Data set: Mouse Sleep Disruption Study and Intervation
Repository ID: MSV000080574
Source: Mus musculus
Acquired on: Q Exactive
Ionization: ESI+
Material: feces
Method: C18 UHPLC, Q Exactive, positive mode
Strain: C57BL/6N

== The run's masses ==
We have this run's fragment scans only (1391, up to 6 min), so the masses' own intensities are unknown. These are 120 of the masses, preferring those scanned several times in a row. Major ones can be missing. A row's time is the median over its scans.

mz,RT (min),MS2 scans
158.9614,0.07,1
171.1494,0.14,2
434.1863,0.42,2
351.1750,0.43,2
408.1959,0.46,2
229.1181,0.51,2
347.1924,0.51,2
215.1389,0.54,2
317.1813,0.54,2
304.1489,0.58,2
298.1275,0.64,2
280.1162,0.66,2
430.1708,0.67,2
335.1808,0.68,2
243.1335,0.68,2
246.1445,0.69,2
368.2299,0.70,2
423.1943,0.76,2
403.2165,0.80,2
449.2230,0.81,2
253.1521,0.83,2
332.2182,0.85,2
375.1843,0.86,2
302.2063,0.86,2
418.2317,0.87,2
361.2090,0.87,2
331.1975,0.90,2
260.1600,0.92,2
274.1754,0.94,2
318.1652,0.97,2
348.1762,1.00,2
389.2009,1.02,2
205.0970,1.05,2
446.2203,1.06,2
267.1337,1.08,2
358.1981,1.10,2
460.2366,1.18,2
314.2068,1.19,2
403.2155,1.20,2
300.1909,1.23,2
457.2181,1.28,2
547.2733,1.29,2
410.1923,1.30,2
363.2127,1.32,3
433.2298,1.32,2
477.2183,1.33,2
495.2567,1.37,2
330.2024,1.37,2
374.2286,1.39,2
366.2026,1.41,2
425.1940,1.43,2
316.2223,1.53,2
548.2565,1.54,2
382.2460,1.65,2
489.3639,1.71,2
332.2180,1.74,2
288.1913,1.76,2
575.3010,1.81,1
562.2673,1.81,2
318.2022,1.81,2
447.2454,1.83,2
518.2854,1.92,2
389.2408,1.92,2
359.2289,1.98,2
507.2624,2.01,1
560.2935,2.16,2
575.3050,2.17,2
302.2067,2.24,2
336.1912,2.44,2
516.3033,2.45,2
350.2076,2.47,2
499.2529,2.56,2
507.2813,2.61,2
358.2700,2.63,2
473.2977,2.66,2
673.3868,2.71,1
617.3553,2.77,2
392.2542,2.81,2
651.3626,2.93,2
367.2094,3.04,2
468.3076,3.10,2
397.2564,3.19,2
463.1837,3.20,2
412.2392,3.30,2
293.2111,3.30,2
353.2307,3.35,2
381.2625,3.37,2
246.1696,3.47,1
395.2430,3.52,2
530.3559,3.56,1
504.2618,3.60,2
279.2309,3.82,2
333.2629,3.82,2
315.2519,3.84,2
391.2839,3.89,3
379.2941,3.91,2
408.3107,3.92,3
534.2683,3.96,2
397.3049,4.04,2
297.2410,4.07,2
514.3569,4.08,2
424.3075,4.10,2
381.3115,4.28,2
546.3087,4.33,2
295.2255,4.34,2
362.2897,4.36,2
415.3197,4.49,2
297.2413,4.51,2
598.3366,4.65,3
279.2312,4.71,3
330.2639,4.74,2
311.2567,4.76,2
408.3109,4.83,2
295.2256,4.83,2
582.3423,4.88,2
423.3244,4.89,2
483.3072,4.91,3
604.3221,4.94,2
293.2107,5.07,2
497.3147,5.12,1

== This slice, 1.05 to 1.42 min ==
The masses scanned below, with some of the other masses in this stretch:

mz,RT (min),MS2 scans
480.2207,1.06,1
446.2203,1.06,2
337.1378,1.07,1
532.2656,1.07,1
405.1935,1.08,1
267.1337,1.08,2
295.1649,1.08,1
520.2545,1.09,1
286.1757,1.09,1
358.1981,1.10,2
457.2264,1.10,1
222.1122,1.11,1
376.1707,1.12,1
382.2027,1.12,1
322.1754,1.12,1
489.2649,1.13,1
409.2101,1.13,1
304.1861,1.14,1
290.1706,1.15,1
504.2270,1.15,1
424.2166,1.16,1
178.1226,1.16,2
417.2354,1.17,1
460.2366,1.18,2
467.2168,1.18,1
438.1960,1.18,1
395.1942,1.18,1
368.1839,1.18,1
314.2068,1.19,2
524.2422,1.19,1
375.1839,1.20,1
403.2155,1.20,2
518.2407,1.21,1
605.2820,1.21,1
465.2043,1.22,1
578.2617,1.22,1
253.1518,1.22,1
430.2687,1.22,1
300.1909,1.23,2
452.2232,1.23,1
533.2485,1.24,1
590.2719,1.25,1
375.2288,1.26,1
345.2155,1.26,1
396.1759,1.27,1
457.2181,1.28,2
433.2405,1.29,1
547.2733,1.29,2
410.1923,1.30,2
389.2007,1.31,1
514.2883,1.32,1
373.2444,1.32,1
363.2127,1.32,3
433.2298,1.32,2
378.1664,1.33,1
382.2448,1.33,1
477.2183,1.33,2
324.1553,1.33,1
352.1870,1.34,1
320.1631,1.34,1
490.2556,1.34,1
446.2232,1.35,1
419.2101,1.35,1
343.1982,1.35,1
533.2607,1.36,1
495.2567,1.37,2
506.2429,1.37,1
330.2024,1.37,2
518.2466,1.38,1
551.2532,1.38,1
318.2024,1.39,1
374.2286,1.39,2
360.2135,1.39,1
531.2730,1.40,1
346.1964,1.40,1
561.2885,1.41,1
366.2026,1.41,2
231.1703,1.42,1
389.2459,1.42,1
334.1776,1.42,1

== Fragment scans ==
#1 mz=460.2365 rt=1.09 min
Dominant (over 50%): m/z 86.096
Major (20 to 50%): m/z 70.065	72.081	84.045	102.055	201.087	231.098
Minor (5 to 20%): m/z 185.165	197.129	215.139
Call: C19H34N5O8+; most likely C19H33N5O8 as [M+H]+. No structure assigned. Confidence 0.83.
Assigned peaks:
231.098 C9H15N2O5+
215.139 C10H19N2O3+
201.087 C8H13N2O4+
197.129 C10H17N2O2+
185.165 C10H21N2O+
102.055 C4H8NO2+
86.096 C5H12N+
84.045 C4H6NO+
72.081 C4H10N+
70.065 C4H8N+

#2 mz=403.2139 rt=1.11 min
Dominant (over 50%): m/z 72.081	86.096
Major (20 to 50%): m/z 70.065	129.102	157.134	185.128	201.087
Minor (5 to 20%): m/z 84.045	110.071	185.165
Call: Small ions: 86.096 C5H12N+, 84.045 C4H6NO+, 72.081 C4H10N+, 70.065 C4H8N+. Often a marker: 86.096 (leucine or isoleucine immonium), 84.045 (glutamate or glutamine fragment), 70.065 (proline immonium); isomers are possible. No formula scored well. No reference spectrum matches.

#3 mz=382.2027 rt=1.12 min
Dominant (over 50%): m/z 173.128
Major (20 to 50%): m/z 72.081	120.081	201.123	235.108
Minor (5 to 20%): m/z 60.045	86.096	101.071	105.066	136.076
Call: Small ions: 105.066 C3H9N2O2+, 101.071 C4H9N2O+, 86.096 C5H12N+, 72.081 C4H10N+, 60.045 C2H6NO+. No formula scored well. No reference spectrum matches.

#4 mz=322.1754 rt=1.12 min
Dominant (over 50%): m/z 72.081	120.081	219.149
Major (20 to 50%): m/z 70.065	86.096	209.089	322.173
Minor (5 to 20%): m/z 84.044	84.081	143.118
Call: C14H25N3NaO4+; most likely C14H25N3O4 as [M+Na]+. No structure assigned. Another ion of the same compound would help confirm this. Confidence 0.76.
Assigned peaks:
322.173 C14H25N3NaO4+ (precursor)
219.149 C13H19N2O+
209.089 C8H14N2NaO3+
143.118 C7H15N2O+
86.096 C5H12N+
84.081 C5H10N+
84.044 C4H6NO+
72.081 C4H10N+
70.065 C4H8N+

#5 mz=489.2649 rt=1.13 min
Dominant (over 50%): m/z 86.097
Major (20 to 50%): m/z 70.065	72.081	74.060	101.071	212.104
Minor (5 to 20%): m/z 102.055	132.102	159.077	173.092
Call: C20H37N6O8+; most likely C20H36N6O8 as [M+H]+. No structure assigned. A better scan would help confirm this. Confidence 0.70.
Assigned peaks:
173.092 C7H13N2O3+
159.077 C6H11N2O3+
132.102 C6H14NO2+
102.055 C4H8NO2+
101.071 C4H9N2O+
86.097 C5H12N+
74.060 C3H8NO+
72.081 C4H10N+
70.065 C4H8N+

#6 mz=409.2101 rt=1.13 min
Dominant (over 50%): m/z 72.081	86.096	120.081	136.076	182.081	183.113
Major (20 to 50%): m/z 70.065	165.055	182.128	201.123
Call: [M+H]+ of C19H28N4O6; a weak lead is Leu-Asn-Tyr, CC(C)CC(N)C(=O)NC(CC(N)=O)C(=O)NC(Cc1ccc(O)cc1)C(=O)O or something close to it. Confidence 0.51. Likely class: Polypeptides.
Assigned peaks:
201.123 C9H17N2O3+
183.113 C9H15N2O2+
182.128 C9H16N3O+
182.081 C9H12NO3+
165.055 C9H9O3+
136.076 C8H10NO+
86.096 C5H12N+
72.081 C4H10N+
70.065 C4H8N+

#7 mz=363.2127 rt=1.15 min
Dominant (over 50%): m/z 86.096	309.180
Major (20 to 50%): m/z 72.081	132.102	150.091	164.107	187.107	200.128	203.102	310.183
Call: C16H31N2O7+; most likely C16H30N2O7 as [M+H]+. No structure assigned. Confidence 0.77.
Assigned peaks:
309.180 C16H25N2O4+ (loss of 3 H2O)
203.102 C8H15N2O4+
200.128 C10H18NO3+
187.107 C8H15N2O3+
164.107 C10H14NO+
150.091 C9H12NO+
132.102 C6H14NO2+
86.096 C5H12N+
72.081 C4H10N+

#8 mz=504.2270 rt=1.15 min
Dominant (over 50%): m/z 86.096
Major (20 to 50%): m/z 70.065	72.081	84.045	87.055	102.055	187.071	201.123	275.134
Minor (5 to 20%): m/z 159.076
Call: C20H34N5O10+; most likely C20H33N5O10 as [M+H]+. No structure assigned. Confidence 0.73.
Assigned peaks:
275.134 C10H19N4O5+
201.123 C9H17N2O3+
187.071 C7H11N2O4+
159.076 C6H11N2O3+
102.055 C4H8NO2+
87.055 C3H7N2O+
86.096 C5H12N+
84.045 C4H6NO+
72.081 C4H10N+
70.065 C4H8N+

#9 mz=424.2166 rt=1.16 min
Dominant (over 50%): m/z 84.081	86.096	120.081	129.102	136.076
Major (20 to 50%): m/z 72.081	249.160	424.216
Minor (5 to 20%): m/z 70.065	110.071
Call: Small ions: 86.096 C5H12N+, 84.081 C5H10N+, 72.081 C4H10N+, 70.065 C4H8N+. Often a marker: 86.096 (leucine or isoleucine immonium), 84.081 (lysine or pipecolate immonium), 70.065 (proline immonium); isomers are possible. No formula scored well. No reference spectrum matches.

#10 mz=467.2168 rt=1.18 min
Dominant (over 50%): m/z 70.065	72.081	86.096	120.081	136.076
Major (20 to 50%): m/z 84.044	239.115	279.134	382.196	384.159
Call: Small ions: 86.096 C5H12N+, 84.044 C4H6NO+, 72.081 C4H10N+, 70.065 C4H8N+. Often a marker: 86.096 (leucine or isoleucine immonium), 84.044 (glutamate or glutamine fragment), 70.065 (proline immonium); isomers are possible. No formula scored well. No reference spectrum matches.

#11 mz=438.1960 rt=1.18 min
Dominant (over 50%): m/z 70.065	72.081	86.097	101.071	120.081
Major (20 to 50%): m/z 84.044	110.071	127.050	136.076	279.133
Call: Small ions: 127.050 C5H7N2O2+, 101.071 C4H9N2O+, 86.097 C5H12N+, 84.044 C4H6NO+, 72.081 C4H10N+, 70.065 C4H8N+. Often a marker: 86.097 (leucine or isoleucine immonium), 84.044 (glutamate or glutamine fragment), 70.065 (proline immonium); isomers are possible. No formula scored well. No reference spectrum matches.

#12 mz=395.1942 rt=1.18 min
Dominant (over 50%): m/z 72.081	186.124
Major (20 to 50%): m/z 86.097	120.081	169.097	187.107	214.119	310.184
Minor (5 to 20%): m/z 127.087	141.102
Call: [M+H]+ of C18H26N4O6; a weak lead is Asn-Val-Tyr, CC(C)C(NC(=O)C(N)CC(N)=O)C(=O)NC(Cc1ccc(O)cc1)C(=O)O or something close to it. Confidence 0.51.
Assigned peaks:
214.119 C9H16N3O3+
187.107 C8H15N2O3+
186.124 C8H16N3O2+
169.097 C8H13N2O2+
141.102 C7H13N2O+
127.087 C6H11N2O+
86.097 C5H12N+
72.081 C4H10N+

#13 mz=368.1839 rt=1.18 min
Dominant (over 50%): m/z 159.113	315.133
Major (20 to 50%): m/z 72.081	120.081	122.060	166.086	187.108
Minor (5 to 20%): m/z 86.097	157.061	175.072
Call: [M+H]+ of C17H25N3O6; a weak lead is Ser-Val-Tyr, CC(C)C(NC(=O)C(N)CO)C(=O)NC(Cc1ccc(O)cc1)C(=O)O or something close to it. Confidence 0.52.
Candidates for C17H25N3O6 [M+H]+, with the chance of each:
Ser-Val-Tyr, CC(C)C(NC(=O)C(N)CO)C(=O)NC(Cc1ccc(O)cc1)C(=O)O: 28%
Val-Ser-Tyr, CC(C)C(N)C(=O)NC(CO)C(=O)NC(Cc1ccc(O)cc1)C(=O)O: 5%
none of these: 67%
Assigned peaks:
315.133 C17H19N2O4+ (loss of 2 H2O + NH3)
187.108 C8H15N2O3+
175.072 C6H11N2O4+
166.086 C9H12NO2+
159.113 C7H15N2O2+
157.061 C6H9N2O3+
122.060 C7H8NO+
86.097 C5H12N+
72.081 C4H10N+

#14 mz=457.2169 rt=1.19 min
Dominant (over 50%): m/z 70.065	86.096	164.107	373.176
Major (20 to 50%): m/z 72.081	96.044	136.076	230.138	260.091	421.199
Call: Best ion formula, uncertain: C21H33N2O9+. Confidence 0.64.
Candidates for C21H32N2O9 [M+H]+, with the chance of each:
CCC(C)C(NC1(CO)OCC(O)C(O)C1O)C(=O)NC(Cc1ccc(O)cc1)C(=O)O: 10%
none of these: 90%
Assigned peaks:
421.199 C21H29N2O7+ (loss of 2 H2O)
373.176 C20H25N2O5+
230.138 C11H20NO4+
164.107 C10H14NO+
136.076 C8H10NO+
96.044 C5H6NO+
86.096 C5H12N+
72.081 C4H10N+
70.065 C4H8N+

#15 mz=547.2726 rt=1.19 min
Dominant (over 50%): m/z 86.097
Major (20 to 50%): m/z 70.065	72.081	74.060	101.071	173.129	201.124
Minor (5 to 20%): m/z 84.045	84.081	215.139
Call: Small ions: 101.071 C4H9N2O+, 86.097 C5H12N+, 84.081 C5H10N+, 84.045 C4H6NO+, 74.060 C3H8NO+, 72.081 C4H10N+, 70.065 C4H8N+. Often a marker: 86.097 (leucine or isoleucine immonium), 84.081 (lysine or pipecolate immonium), 84.045 (glutamate or glutamine fragment); isomers are possible. No formula scored well. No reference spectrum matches.

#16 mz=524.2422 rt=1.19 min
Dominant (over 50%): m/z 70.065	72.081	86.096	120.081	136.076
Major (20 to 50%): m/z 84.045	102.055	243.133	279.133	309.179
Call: Small ions: 102.055 C4H8NO2+, 86.096 C5H12N+, 84.045 C4H6NO+, 72.081 C4H10N+, 70.065 C4H8N+. Often a marker: 86.096 (leucine or isoleucine immonium), 84.045 (glutamate or glutamine fragment), 70.065 (proline immonium); isomers are possible. No formula scored well. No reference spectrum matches.

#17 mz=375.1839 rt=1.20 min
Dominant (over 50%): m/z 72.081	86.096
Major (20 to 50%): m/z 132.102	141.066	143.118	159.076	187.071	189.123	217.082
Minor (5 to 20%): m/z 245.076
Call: Small ions: 159.076 C6H11N2O3+, 141.066 C6H9N2O2+, 86.096 C5H12N+, 72.081 C4H10N+. Often a marker: 86.096 (leucine or isoleucine immonium); isomers are possible. No formula scored well. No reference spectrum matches.

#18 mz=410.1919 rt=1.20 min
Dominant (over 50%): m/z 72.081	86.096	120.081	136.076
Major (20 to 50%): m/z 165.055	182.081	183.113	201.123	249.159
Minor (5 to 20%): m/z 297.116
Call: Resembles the [M+H]+ spectrum of Glu-Val-Phe (CC(C)C(NC(=O)C(N)CCC(=O)O)C(=O)NC(Cc1ccccc1)C(=O)O, m/z 394.1973); the precursor differs by +O. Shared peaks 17, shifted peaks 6. That gives C19H27N3O7 ([M+H]+). The link is tentative.
Assigned peaks:
201.123 C9H17N2O3+
183.113 C9H15N2O2+
182.081 C9H12NO3+
165.055 C9H9O3+
136.076 C8H10NO+
86.096 C5H12N+
72.081 C4H10N+

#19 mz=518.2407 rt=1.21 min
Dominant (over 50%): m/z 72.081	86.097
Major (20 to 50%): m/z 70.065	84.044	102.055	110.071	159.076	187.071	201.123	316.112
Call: Small ions: 159.076 C6H11N2O3+, 102.055 C4H8NO2+, 86.097 C5H12N+, 84.044 C4H6NO+, 72.081 C4H10N+, 70.065 C4H8N+. Often a marker: 86.097 (leucine or isoleucine immonium), 84.044 (glutamate or glutamine fragment), 70.065 (proline immonium); isomers are possible. No formula scored well. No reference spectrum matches.

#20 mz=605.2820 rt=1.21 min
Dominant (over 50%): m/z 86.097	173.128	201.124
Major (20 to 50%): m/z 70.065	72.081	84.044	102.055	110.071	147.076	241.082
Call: Small ions: 147.076 C5H11N2O3+, 102.055 C4H8NO2+, 86.097 C5H12N+, 84.044 C4H6NO+, 72.081 C4H10N+, 70.065 C4H8N+. Often a marker: 86.097 (leucine or isoleucine immonium), 84.044 (glutamate or glutamine fragment), 70.065 (proline immonium); isomers are possible. No formula scored well. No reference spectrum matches.

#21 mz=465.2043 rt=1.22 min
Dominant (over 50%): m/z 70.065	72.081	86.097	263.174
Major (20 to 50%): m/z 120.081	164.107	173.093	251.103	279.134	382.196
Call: Small ions: 86.097 C5H12N+, 72.081 C4H10N+, 70.065 C4H8N+. Often a marker: 86.097 (leucine or isoleucine immonium), 70.065 (proline immonium); isomers are possible. Ranked ion formulas (unconfirmed): C23H33N2O6S+, score 0.19. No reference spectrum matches.

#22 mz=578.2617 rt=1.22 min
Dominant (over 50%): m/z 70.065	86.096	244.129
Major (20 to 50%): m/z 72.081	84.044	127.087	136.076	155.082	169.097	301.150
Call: Small ions: 86.096 C5H12N+, 84.044 C4H6NO+, 72.081 C4H10N+, 70.065 C4H8N+. Often a marker: 86.096 (leucine or isoleucine immonium), 84.044 (glutamate or glutamine fragment), 70.065 (proline immonium); isomers are possible. No formula scored well. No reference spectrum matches.

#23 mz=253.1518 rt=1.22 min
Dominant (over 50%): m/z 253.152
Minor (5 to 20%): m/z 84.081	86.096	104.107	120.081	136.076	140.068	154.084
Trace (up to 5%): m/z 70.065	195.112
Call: Best ion formula, uncertain: C11H22N2NaO3+. Confidence 0.53.
Assigned peaks:
253.152 C11H22N2NaO3+ (precursor)
154.084 C6H13NNaO2+ (loss of C5H9NO)
140.068 C5H11NNaO2+
136.076 C8H10NO+
104.107 C5H14NO+
86.096 C5H12N+
84.081 C5H10N+
70.065 C4H8N+

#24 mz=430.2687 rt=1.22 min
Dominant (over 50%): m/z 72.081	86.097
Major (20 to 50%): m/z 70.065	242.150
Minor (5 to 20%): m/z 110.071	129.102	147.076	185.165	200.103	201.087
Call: Small ions: 147.076 C5H11N2O3+, 86.097 C5H12N+, 72.081 C4H10N+, 70.065 C4H8N+. Often a marker: 86.097 (leucine or isoleucine immonium), 70.065 (proline immonium); isomers are possible. Ranked ion formulas (unconfirmed): C24H36N3O4+, score 0.19. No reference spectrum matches.

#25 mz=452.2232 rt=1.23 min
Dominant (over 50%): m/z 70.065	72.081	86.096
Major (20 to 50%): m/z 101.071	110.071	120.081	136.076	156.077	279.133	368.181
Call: Small ions: 101.071 C4H9N2O+, 86.096 C5H12N+, 72.081 C4H10N+, 70.065 C4H8N+. Often a marker: 86.096 (leucine or isoleucine immonium), 70.065 (proline immonium); isomers are possible. No formula scored well. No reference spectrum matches.

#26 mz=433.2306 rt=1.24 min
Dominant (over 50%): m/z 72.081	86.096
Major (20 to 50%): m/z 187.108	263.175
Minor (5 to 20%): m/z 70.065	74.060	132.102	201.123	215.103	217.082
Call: C18H33N4O8+; most likely C18H32N4O8 as [M+H]+. No structure assigned. A better scan would help confirm this. Confidence 0.77.
Assigned peaks:
263.175 C15H23N2O2+
217.082 C8H13N2O5+
215.103 C9H15N2O4+
201.123 C9H17N2O3+
187.108 C8H15N2O3+
132.102 C6H14NO2+
86.096 C5H12N+
74.060 C3H8NO+
72.081 C4H10N+
70.065 C4H8N+

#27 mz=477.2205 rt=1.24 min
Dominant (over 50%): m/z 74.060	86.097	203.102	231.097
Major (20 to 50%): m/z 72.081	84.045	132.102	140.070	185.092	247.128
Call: C19H33N4O10+; most likely C19H32N4O10 as [M+H]+. No structure assigned. Confidence 0.79.
Assigned peaks:
247.128 C10H19N2O5+
231.097 C9H15N2O5+
203.102 C8H15N2O4+
185.092 C8H13N2O3+
140.070 C7H10NO2+
132.102 C6H14NO2+
86.097 C5H12N+
84.045 C4H6NO+
74.060 C3H8NO+
72.081 C4H10N+

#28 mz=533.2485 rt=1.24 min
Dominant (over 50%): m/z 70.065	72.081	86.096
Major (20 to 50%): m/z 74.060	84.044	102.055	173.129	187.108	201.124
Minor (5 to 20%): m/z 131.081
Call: Small ions: 131.081 C5H11N2O2+, 102.055 C4H8NO2+, 86.096 C5H12N+, 84.044 C4H6NO+, 74.060 C3H8NO+, 72.081 C4H10N+, 70.065 C4H8N+. Often a marker: 86.096 (leucine or isoleucine immonium), 84.044 (glutamate or glutamine fragment), 70.065 (proline immonium); isomers are possible. Ranked ion formulas (unconfirmed): C27H37N2O9+, score 0.08. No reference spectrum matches.

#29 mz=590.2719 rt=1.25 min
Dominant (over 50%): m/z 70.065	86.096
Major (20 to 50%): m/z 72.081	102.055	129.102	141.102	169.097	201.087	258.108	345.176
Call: Small ions: 102.055 C4H8NO2+, 86.096 C5H12N+, 72.081 C4H10N+, 70.065 C4H8N+. Often a marker: 70.065 (proline immonium); isomers are possible. No formula scored well. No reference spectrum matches.

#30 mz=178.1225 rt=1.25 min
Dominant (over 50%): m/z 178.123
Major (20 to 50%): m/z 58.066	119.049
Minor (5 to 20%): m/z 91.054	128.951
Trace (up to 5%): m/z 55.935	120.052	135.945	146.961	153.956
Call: Likely trimethyl(phenacyl)azanium, C[N+](C)(C)CC(=O)c1ccccc1 (C11H16NO, [M]+). Confidence 0.76.
Candidates for C11H16NO [M]+, with the chance of each:
trimethyl(phenacyl)azanium, C[N+](C)(C)CC(=O)c1ccccc1: 76%
none of these: 24%
Assigned peaks:
178.123 C11H16NO+ (precursor)
119.049 C8H7O+ (loss of C3H9N)
91.054 C7H7+ (loss of C4H9NO)
58.066 C3H8N+ dimethyliminium

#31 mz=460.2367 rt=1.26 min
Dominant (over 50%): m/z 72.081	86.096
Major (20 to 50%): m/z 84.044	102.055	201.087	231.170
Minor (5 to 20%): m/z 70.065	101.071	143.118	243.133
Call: C19H34N5O8+; most likely C19H33N5O8 as [M+H]+. No structure assigned. Confidence 0.84.
Assigned peaks:
231.170 C11H23N2O3+
201.087 C8H13N2O4+
143.118 C7H15N2O+
102.055 C4H8NO2+
101.071 C4H9N2O+
86.096 C5H12N+
84.044 C4H6NO+
72.081 C4H10N+
70.065 C4H8N+

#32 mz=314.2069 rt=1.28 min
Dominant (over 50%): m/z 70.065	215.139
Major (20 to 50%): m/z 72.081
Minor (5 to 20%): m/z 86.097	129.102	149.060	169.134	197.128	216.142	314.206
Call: [M+H]+ of C15H27N3O4; a weak lead is Val-Pro-Val, CC(C)C(N)C(=O)N1CCCC1C(=O)NC(C(=O)O)C(C)C or something close to it. Confidence 0.55.
Assigned peaks:
314.206 C15H28N3O4+ (precursor)
215.139 C10H19N2O3+ (loss of C5H9NO)
197.128 C10H17N2O2+
169.134 C9H17N2O+
149.060 C9H9O2+
86.097 C5H12N+
72.081 C4H10N+
70.065 C4H8N+

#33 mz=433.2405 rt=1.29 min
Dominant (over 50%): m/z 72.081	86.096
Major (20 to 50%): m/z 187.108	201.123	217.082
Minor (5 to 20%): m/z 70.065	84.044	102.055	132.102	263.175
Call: Small ions: 102.055 C4H8NO2+, 86.096 C5H12N+, 84.044 C4H6NO+, 72.081 C4H10N+, 70.065 C4H8N+. Often a marker: 86.096 (leucine or isoleucine immonium), 84.044 (glutamate or glutamine fragment), 70.065 (proline immonium); isomers are possible. No formula scored well. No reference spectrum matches.

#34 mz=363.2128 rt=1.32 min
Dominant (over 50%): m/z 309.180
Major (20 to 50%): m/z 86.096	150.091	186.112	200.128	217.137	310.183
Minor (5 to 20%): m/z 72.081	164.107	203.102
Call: C16H31N2O7+; most likely C16H30N2O7 as [M+H]+. No structure assigned. Confidence 0.77.
Assigned peaks:
309.180 C16H25N2O4+ (loss of 3 H2O)
203.102 C8H15N2O4+
200.128 C10H18NO3+
186.112 C9H16NO3+
164.107 C10H14NO+
150.091 C9H12NO+
86.096 C5H12N+
72.081 C4H10N+

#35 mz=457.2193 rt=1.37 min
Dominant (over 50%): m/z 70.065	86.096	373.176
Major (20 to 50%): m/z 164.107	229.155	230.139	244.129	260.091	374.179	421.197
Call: Neutral losses: 2 H2O to 421.197. Small ions: 86.096 C5H12N+, 70.065 C4H8N+. Often a marker: 86.096 (leucine or isoleucine immonium), 70.065 (proline immonium); isomers are possible. Ranked ion formulas (unconfirmed): C21H33N2O9+, score 0.14. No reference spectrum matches.

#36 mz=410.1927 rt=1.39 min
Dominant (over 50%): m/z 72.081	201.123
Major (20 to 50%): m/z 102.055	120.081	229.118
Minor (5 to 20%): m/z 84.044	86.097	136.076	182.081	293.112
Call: C19H28N3O7+; most likely C19H27N3O7 as [M+H]+. No structure assigned. Confidence 1.00.
Candidates for C19H27N3O7 [M+H]+, with the chance of each:
Val-Glu-Tyr, CC(C)C(N)C(=O)NC(CCC(=O)O)C(=O)NC(Cc1ccc(O)cc1)C(=O)O: 15%
Glu-Val-Tyr, CC(C)C(NC(=O)C(N)CCC(=O)O)C(=O)NC(Cc1ccc(O)cc1)C(=O)O: 9%
none of these: 76%
Assigned peaks:
293.112 C14H17N2O5+
229.118 C10H17N2O4+
201.123 C9H17N2O3+
182.081 C9H12NO3+
136.076 C8H10NO+
102.055 C4H8NO2+
86.097 C5H12N+
84.044 C4H6NO+
72.081 C4H10N+

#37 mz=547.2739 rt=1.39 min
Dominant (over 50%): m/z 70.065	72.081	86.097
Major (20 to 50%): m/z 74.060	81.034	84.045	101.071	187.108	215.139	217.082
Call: Best ion formula, uncertain: C22H39N6O10+. This spectrum alone may not be enough to confirm it. Confidence 0.57.
Assigned peaks:
215.139 C10H19N2O3+
187.108 C8H15N2O3+
101.071 C4H9N2O+
86.097 C5H12N+
84.045 C4H6NO+
81.034 C5H5O+
74.060 C3H8NO+
72.081 C4H10N+
70.065 C4H8N+

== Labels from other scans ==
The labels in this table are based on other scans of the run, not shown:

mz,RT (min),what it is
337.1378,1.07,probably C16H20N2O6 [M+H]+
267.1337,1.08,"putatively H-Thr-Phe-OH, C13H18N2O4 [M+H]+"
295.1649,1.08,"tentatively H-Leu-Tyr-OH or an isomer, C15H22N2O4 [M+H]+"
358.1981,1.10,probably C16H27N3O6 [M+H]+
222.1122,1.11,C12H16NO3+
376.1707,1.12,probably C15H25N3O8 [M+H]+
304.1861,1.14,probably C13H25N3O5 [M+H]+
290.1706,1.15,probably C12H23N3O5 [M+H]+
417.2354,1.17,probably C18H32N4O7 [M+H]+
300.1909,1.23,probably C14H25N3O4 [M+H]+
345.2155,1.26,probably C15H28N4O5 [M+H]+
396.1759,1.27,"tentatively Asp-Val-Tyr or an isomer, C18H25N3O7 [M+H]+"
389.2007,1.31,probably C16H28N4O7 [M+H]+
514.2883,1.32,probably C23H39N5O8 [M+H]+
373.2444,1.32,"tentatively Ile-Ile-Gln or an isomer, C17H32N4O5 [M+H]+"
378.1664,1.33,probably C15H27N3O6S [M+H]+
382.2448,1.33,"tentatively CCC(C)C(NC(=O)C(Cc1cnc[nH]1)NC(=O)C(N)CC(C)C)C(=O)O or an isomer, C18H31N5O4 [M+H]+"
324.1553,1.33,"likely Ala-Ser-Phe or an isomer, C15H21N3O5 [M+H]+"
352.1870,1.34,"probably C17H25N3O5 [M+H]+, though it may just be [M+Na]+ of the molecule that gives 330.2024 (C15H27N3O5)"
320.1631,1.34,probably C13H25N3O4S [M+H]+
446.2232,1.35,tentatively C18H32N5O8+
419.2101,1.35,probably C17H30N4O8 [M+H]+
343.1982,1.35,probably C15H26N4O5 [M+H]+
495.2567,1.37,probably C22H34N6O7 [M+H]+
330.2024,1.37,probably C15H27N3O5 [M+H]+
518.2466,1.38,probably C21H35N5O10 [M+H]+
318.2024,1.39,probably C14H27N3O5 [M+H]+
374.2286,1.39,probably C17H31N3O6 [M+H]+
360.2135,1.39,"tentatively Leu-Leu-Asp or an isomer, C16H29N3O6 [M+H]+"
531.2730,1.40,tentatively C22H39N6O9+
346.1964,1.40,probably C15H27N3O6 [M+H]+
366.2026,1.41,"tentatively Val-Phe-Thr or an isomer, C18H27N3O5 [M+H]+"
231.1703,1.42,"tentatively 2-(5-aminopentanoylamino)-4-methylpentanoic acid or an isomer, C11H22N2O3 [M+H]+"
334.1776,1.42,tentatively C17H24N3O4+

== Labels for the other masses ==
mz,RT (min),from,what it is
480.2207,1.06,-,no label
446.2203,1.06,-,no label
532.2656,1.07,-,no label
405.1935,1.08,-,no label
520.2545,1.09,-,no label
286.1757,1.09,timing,probably [M+H-H2O]+ of the molecule that gives 304.1861 (C13H25N3O5)
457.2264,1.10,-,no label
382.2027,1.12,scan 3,no label
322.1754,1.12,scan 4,probably C14H25N3O4 [M+Na]+
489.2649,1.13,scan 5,probably C20H36N6O8 [M+H]+
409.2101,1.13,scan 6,"tentatively Leu-Asn-Tyr or an isomer, C19H28N4O6 [M+H]+"
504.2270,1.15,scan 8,probably C20H33N5O10 [M+H]+
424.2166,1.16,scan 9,no label
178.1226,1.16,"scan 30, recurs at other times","likely trimethyl(phenacyl)azanium, C11H16NO [M]+ (perhaps background, or a peak's tail)"
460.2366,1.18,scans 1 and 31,probably C19H33N5O8 [M+H]+
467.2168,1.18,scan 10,no label
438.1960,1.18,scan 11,no label
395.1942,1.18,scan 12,"tentatively Asn-Val-Tyr or an isomer, C18H26N4O6 [M+H]+"
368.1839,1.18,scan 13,"tentatively Ser-Val-Tyr or an isomer, C17H25N3O6 [M+H]+"
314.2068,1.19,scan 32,"tentatively Val-Pro-Val or an isomer, C15H27N3O4 [M+H]+"
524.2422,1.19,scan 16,no label
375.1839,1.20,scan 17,no label
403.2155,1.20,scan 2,no label
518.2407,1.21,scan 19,no label
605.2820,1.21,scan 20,no label
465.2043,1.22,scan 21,no label
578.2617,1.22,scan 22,no label
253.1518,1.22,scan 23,tentatively C11H22N2NaO3+
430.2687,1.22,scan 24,no label
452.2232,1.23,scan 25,no label
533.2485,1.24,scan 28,no label
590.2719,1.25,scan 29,no label
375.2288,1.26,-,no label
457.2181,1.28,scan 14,tentatively C21H33N2O9+
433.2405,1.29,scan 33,no label
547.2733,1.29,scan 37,tentatively C22H39N6O10+
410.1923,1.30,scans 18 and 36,probably C19H27N3O7 [M+H]+
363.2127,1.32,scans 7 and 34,probably C16H30N2O7 [M+H]+
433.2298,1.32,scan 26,probably C18H32N4O8 [M+H]+
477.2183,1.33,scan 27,probably C19H32N4O10 [M+H]+
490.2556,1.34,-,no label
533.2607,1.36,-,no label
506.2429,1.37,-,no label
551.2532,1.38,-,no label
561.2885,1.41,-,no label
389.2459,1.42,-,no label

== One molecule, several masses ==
- At 1.14 min, 2 masses probably come from one molecule, C13H25N3O5: 304.1861 [M+H]+ and 286.1757 [M+H-H2O]+.